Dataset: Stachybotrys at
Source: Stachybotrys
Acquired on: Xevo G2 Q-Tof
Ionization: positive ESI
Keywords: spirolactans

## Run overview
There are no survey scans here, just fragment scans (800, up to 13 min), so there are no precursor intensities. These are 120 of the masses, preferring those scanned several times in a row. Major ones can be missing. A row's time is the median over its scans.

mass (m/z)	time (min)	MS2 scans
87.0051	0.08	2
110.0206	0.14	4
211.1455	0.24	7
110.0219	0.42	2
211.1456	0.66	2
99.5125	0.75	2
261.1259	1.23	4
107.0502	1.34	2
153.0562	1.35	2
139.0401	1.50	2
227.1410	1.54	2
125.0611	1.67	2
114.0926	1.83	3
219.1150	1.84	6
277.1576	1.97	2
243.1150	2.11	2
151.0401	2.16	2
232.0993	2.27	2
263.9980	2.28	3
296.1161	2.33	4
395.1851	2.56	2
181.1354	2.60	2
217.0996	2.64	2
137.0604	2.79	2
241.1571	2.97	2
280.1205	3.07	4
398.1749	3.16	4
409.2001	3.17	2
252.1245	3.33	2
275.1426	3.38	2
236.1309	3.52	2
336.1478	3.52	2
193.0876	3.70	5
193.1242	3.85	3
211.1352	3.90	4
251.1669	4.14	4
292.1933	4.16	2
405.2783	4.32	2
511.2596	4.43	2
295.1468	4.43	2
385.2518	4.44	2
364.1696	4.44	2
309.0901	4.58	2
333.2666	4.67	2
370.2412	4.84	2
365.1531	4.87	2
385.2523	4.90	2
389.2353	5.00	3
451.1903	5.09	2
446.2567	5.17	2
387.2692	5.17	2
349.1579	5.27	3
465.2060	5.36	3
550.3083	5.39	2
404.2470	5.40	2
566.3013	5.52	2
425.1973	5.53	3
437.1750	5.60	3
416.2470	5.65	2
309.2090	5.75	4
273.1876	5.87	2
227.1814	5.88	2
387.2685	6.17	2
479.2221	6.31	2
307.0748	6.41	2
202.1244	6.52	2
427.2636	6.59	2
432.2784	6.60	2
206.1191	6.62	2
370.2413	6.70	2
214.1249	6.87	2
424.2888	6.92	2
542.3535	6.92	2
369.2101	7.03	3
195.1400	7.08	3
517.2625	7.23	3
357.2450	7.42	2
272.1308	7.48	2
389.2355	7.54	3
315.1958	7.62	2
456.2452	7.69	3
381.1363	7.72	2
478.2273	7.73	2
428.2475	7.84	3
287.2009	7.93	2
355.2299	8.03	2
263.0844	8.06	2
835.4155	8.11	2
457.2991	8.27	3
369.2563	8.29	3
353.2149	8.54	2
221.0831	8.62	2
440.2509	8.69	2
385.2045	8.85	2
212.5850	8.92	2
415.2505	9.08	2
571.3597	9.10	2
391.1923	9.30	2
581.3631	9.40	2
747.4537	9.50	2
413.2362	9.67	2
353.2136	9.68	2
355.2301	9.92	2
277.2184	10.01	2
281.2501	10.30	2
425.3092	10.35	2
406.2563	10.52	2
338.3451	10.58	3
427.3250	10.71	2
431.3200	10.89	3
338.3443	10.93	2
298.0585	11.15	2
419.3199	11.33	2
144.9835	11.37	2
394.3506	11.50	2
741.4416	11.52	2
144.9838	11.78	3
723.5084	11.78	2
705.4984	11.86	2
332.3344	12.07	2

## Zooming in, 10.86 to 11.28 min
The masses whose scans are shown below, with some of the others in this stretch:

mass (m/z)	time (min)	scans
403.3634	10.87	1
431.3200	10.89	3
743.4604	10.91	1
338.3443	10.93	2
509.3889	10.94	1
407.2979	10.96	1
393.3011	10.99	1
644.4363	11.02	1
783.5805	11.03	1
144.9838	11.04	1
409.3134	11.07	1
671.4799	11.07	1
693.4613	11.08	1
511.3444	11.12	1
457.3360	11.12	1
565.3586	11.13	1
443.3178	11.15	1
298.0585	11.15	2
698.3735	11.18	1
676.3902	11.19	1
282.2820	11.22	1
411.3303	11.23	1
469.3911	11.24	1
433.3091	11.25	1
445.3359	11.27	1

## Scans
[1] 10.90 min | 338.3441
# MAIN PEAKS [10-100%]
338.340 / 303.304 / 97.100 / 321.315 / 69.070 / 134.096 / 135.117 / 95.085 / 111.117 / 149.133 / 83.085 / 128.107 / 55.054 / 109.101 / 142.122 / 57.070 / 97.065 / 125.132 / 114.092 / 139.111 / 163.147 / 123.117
Ion C22H44NO+, likely [M+H]+ of C22H43NO; structure open. Estimated probability 0.97. Likely class: Fatty Acyls.
Annotated peaks:
- 55.054 C4H7+
- 57.070 C4H9+
- 69.070 C5H9+
- 83.085 C6H11+
- 95.085 C7H11+
- 97.065 C6H9O+
- 97.100 C7H13+
- 109.101 C8H13+
- 111.117 C8H15+
- 114.092 C6H12NO+
- 123.117 C9H15+
- 125.132 C9H17+
- 128.107 C7H14NO+
- 135.117 C10H15+
- 139.111 C9H15O+
- 142.122 C8H16NO+
- 149.133 C11H17+
- 163.147 C12H19+
- 303.304 C22H39+ loss of H2O + NH3
- 321.315 C22H41O+ loss of NH3
- 338.340 precursor

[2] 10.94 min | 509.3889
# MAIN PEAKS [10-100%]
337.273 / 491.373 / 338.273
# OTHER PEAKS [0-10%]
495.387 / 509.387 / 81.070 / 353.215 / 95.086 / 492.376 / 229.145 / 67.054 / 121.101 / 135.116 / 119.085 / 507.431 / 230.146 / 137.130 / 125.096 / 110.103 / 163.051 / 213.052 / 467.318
Ion formula C30H53O6+; adduct and structure open. Estimated probability 0.95.
Annotated peaks:
- 67.054 C5H7+
- 81.070 C6H9+
- 95.086 C7H11+
- 119.085 C9H11+
- 121.101 C9H13+
- 125.096 C8H13O+
- 135.116 C10H15+
- 337.273 C21H37O3+
- 491.373 C30H51O5+ loss of H2O
- 509.387 precursor

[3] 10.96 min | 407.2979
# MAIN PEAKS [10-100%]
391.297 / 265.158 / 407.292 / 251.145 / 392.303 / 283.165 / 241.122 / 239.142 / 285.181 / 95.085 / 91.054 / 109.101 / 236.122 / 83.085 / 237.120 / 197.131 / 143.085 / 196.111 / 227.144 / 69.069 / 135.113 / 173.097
Fragments with one fitting formula: 143.085 C11H11+, 109.101 C8H13+, 95.085 C7H11+, 91.054 C7H7+, 83.085 C6H11+, 69.069 C5H9+. Formula candidates: C28H39O2+, score 0.40; C20H43N2O4S+, score 0.09. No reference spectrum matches.

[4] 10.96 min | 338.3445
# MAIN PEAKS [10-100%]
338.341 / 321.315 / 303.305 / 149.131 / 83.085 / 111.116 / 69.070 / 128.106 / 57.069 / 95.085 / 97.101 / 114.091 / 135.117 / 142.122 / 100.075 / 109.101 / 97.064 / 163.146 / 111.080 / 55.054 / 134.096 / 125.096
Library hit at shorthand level: FA 22:1 amide | C22H43NO | [M+H]+.
Annotated peaks:
- 55.054 C4H7+
- 57.069 C4H9+
- 69.070 C5H9+
- 83.085 C6H11+
- 95.085 C7H11+
- 97.064 C6H9O+
- 97.101 C7H13+
- 100.075 C5H10NO+
- 109.101 C8H13+
- 111.080 C7H11O+
- 111.116 C8H15+
- 114.091 C6H12NO+
- 125.096 C8H13O+
- 128.106 C7H14NO+
- 135.117 C10H15+
- 142.122 C8H16NO+
- 149.131 C11H17+
- 303.305 C22H39+ loss of H2O + NH3
- 321.315 C22H41O+ loss of NH3
- 338.341 precursor

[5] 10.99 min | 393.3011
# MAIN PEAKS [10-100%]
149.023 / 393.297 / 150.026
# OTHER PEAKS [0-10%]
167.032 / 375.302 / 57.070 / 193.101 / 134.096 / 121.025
Ion C22H42NaO4+, likely [M+Na]+ of C22H42O4; structure open.

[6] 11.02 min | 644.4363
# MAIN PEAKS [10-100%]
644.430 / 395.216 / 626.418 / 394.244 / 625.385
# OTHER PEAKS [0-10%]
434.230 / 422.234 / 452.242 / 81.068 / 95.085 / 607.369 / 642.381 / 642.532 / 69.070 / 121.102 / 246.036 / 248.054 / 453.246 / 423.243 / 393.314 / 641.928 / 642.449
Losses from the precursor: H2O to 626.418. Fragments with one fitting formula: 95.085 C7H11+, 69.070 C5H9+. Formula: undetermined. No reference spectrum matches.

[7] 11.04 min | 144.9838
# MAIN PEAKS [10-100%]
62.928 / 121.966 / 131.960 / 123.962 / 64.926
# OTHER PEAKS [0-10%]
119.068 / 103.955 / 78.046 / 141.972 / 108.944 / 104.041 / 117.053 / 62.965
Reads as inorganic or metal-containing ion. Estimated probability 0.80.

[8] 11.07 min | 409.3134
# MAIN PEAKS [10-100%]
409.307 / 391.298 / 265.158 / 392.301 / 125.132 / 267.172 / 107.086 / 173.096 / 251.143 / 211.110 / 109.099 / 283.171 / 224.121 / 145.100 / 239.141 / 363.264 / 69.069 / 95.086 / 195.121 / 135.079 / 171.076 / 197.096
Ion formula probably C28H41O2+. Estimated probability 0.84.
Annotated peaks:
- 69.069 C5H9+
- 95.086 C7H11+
- 107.086 C8H11+
- 125.132 C9H17+
- 145.100 C11H13+
- 173.096 C12H13O+
- 197.096 C14H13O+
- 211.110 C15H15O+
- 224.121 C16H16O+•
- 239.141 C17H19O+
- 251.143 C18H19O+
- 265.158 C19H21O+
- 391.298 C28H39O+ loss of H2O
- 409.307 precursor

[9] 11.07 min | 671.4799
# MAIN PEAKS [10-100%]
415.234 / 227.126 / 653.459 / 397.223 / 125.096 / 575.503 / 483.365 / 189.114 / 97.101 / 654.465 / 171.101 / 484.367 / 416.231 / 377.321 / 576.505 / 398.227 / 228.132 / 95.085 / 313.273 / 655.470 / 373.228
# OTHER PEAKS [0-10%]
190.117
Ion formula probably C37H67O10+.
Annotated peaks:
- 95.085 C7H11+
- 97.101 C7H13+
- 125.096 C8H13O+
- 171.101 C9H15O3+
- 227.126 C12H19O4+
- 313.273 C19H37O3+
- 397.223 C21H33O7+
- 415.234 C21H35O8+
- 483.365 C28H51O6+
- 653.459 C37H65O9+ loss of H2O

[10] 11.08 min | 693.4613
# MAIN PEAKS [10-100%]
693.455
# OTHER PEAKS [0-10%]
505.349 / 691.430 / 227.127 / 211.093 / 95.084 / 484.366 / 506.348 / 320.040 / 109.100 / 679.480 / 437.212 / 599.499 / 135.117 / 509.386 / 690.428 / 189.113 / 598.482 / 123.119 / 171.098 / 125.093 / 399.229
Ion formula C37H66NaO10+; adduct and structure open. This ion alone may not settle the call.

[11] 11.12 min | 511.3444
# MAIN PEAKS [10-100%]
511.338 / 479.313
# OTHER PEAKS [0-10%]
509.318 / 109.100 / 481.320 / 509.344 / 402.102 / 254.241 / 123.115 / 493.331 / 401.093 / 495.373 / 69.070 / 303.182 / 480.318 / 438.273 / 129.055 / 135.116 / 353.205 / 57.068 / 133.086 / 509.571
Ion formula probably C30H48NaO5+. Estimated probability 0.70.
Annotated peaks:
- 69.070 C5H9+
- 109.100 C8H13+
- 129.055 C6H9O3+
- 135.116 C10H15+
- 438.273 C26H39NaO4+•
- 479.313 C29H44NaO4+ loss of CH4O
- 493.331 C30H46NaO4+ loss of H2O
- 511.338 precursor

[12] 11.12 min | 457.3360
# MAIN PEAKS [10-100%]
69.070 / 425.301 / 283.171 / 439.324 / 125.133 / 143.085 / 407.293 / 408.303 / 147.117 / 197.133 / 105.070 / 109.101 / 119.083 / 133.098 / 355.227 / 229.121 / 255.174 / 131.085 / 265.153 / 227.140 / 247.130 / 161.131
Ion C29H45O4+, likely [M+H]+ of C29H44O4; structure open.

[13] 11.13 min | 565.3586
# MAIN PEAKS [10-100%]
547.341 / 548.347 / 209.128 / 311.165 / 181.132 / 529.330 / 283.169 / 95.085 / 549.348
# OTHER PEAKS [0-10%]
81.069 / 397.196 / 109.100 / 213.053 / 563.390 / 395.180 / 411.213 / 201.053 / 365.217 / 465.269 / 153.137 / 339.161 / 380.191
Losses from the precursor: H2O to 547.341, 2 H2O to 529.330. Fragments with one fitting formula: 95.085 C7H11+. Formula: undetermined. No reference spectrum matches.

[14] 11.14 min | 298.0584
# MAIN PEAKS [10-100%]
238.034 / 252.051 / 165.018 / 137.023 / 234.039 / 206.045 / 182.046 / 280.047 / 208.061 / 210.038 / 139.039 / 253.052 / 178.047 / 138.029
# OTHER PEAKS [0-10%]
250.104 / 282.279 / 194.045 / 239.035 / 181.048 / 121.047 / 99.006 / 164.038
Ion formula C12H12NO8+; adduct and structure open. Estimated probability 0.99. Likely class: Carboxylic acids and derivatives.
Annotated peaks:
- 99.006 C4H3O3+
- 137.023 C7H5O3+
- 139.039 C7H7O3+
- 165.018 C8H5O4+
- 182.046 C8H8NO4+
- 194.045 C9H8NO4+
- 206.045 C10H8NO4+ loss of C2H4O4
- 208.061 C10H10NO4+ loss of C2H2O4
- 210.038 C9H8NO5+ loss of C3H4O3
- 234.039 C11H8NO5+ loss of CH2O2 + H2O
- 238.034 C10H8NO6+ loss of C2H4O2
- 252.051 C11H10NO6+ loss of CH2O2

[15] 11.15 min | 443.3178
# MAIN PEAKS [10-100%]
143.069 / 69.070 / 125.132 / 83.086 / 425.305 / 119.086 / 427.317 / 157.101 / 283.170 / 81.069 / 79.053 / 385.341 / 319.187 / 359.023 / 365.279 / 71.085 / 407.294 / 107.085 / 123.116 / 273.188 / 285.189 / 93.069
Fragments with one fitting formula: 157.101 C12H13+, 125.132 C9H17+, 123.116 C9H15+, 119.086 C9H11+, 107.085 C8H11+, 93.069 C7H9+, 83.086 C6H11+, 71.085 C5H11+, 69.070 C5H9+. Formula: undetermined. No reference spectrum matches.

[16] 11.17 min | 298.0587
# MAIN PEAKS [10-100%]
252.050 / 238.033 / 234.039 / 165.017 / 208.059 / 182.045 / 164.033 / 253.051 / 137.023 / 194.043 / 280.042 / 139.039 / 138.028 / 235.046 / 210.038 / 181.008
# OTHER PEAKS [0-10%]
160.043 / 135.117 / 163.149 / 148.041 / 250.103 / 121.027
Ion formula C12H12NO8+; adduct and structure open. Estimated probability 0.99. Likely class: Carboxylic acids and derivatives.
Annotated peaks:
- 121.027 C7H5O2+
- 137.023 C7H5O3+
- 139.039 C7H7O3+
- 164.033 C8H6NO3+
- 165.017 C8H5O4+
- 182.045 C8H8NO4+
- 194.043 C9H8NO4+
- 210.038 C9H8NO5+ loss of C3H4O3
- 234.039 C11H8NO5+ loss of CH2O2 + H2O
- 238.033 C10H8NO6+ loss of C2H4O2
- 252.050 C11H10NO6+ loss of CH2O2

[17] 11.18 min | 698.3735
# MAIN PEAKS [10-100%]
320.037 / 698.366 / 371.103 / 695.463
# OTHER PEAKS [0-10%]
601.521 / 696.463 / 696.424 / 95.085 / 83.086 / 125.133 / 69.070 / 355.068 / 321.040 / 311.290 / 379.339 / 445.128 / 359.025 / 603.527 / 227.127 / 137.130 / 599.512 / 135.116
Fragments with one fitting formula: 125.133 C9H17+, 95.085 C7H11+, 83.086 C6H11+, 69.070 C5H9+. Formula: undetermined. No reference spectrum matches.

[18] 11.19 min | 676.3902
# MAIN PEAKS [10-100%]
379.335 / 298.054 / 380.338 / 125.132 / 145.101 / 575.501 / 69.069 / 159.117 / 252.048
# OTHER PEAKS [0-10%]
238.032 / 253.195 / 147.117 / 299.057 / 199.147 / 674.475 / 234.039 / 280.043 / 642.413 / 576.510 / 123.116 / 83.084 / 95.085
Fragments with one fitting formula: 159.117 C12H15+, 147.117 C11H15+, 145.101 C11H13+, 125.132 C9H17+, 123.116 C9H15+, 95.085 C7H11+, 83.084 C6H11+, 69.069 C5H9+. Formula: undetermined. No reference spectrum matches.

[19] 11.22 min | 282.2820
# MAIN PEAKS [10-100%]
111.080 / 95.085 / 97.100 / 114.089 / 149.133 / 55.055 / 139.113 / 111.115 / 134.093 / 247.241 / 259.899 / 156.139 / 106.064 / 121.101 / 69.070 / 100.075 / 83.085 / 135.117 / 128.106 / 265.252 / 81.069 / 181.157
A weak lead: FA 18:1 amide, C18H35NO, [M+H]+.

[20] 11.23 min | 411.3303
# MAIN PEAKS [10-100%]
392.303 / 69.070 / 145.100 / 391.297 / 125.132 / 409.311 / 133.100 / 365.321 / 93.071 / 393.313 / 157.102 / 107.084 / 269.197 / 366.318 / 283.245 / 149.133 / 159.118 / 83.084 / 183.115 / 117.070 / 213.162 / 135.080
Ion formula C28H43O2+; adduct and structure open. This scan alone may not settle the call.

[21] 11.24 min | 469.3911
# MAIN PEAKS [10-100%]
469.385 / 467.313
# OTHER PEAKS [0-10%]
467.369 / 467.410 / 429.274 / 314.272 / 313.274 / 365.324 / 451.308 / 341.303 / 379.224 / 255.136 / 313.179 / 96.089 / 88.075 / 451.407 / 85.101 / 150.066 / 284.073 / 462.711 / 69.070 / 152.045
Fragments with one fitting formula: 88.075 C4H10NO+, 85.101 C6H13+, 69.070 C5H9+. Formula: undetermined. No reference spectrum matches.

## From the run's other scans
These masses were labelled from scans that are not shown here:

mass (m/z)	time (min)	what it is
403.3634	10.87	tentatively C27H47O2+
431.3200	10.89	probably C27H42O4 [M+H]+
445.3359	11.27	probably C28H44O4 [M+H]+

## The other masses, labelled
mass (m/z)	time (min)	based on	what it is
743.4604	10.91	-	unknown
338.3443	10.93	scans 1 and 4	putatively FA 22:1 amide, C22H43NO [M+H]+, usually a lab contaminant
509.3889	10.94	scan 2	C30H53O6+
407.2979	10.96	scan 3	unknown
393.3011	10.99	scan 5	probably C22H42O4 [M+Na]+
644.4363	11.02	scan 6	unknown
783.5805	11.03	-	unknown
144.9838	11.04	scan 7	probably an inorganic or metal-containing ion
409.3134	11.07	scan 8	tentatively C28H41O2+
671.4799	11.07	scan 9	tentatively C37H67O10+
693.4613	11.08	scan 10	probably C37H66NaO10+
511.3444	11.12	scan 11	tentatively C30H48NaO5+
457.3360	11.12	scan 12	probably C29H44O4 [M+H]+
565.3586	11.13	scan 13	unknown
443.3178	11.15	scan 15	unknown
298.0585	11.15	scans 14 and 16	C12H12NO8+
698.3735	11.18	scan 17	unknown
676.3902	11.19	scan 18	unknown
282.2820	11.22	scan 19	tentatively FA 18:1 amide, C18H35NO [M+H]+, usually a lab contaminant
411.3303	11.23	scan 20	probably C28H43O2+
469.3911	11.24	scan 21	unknown
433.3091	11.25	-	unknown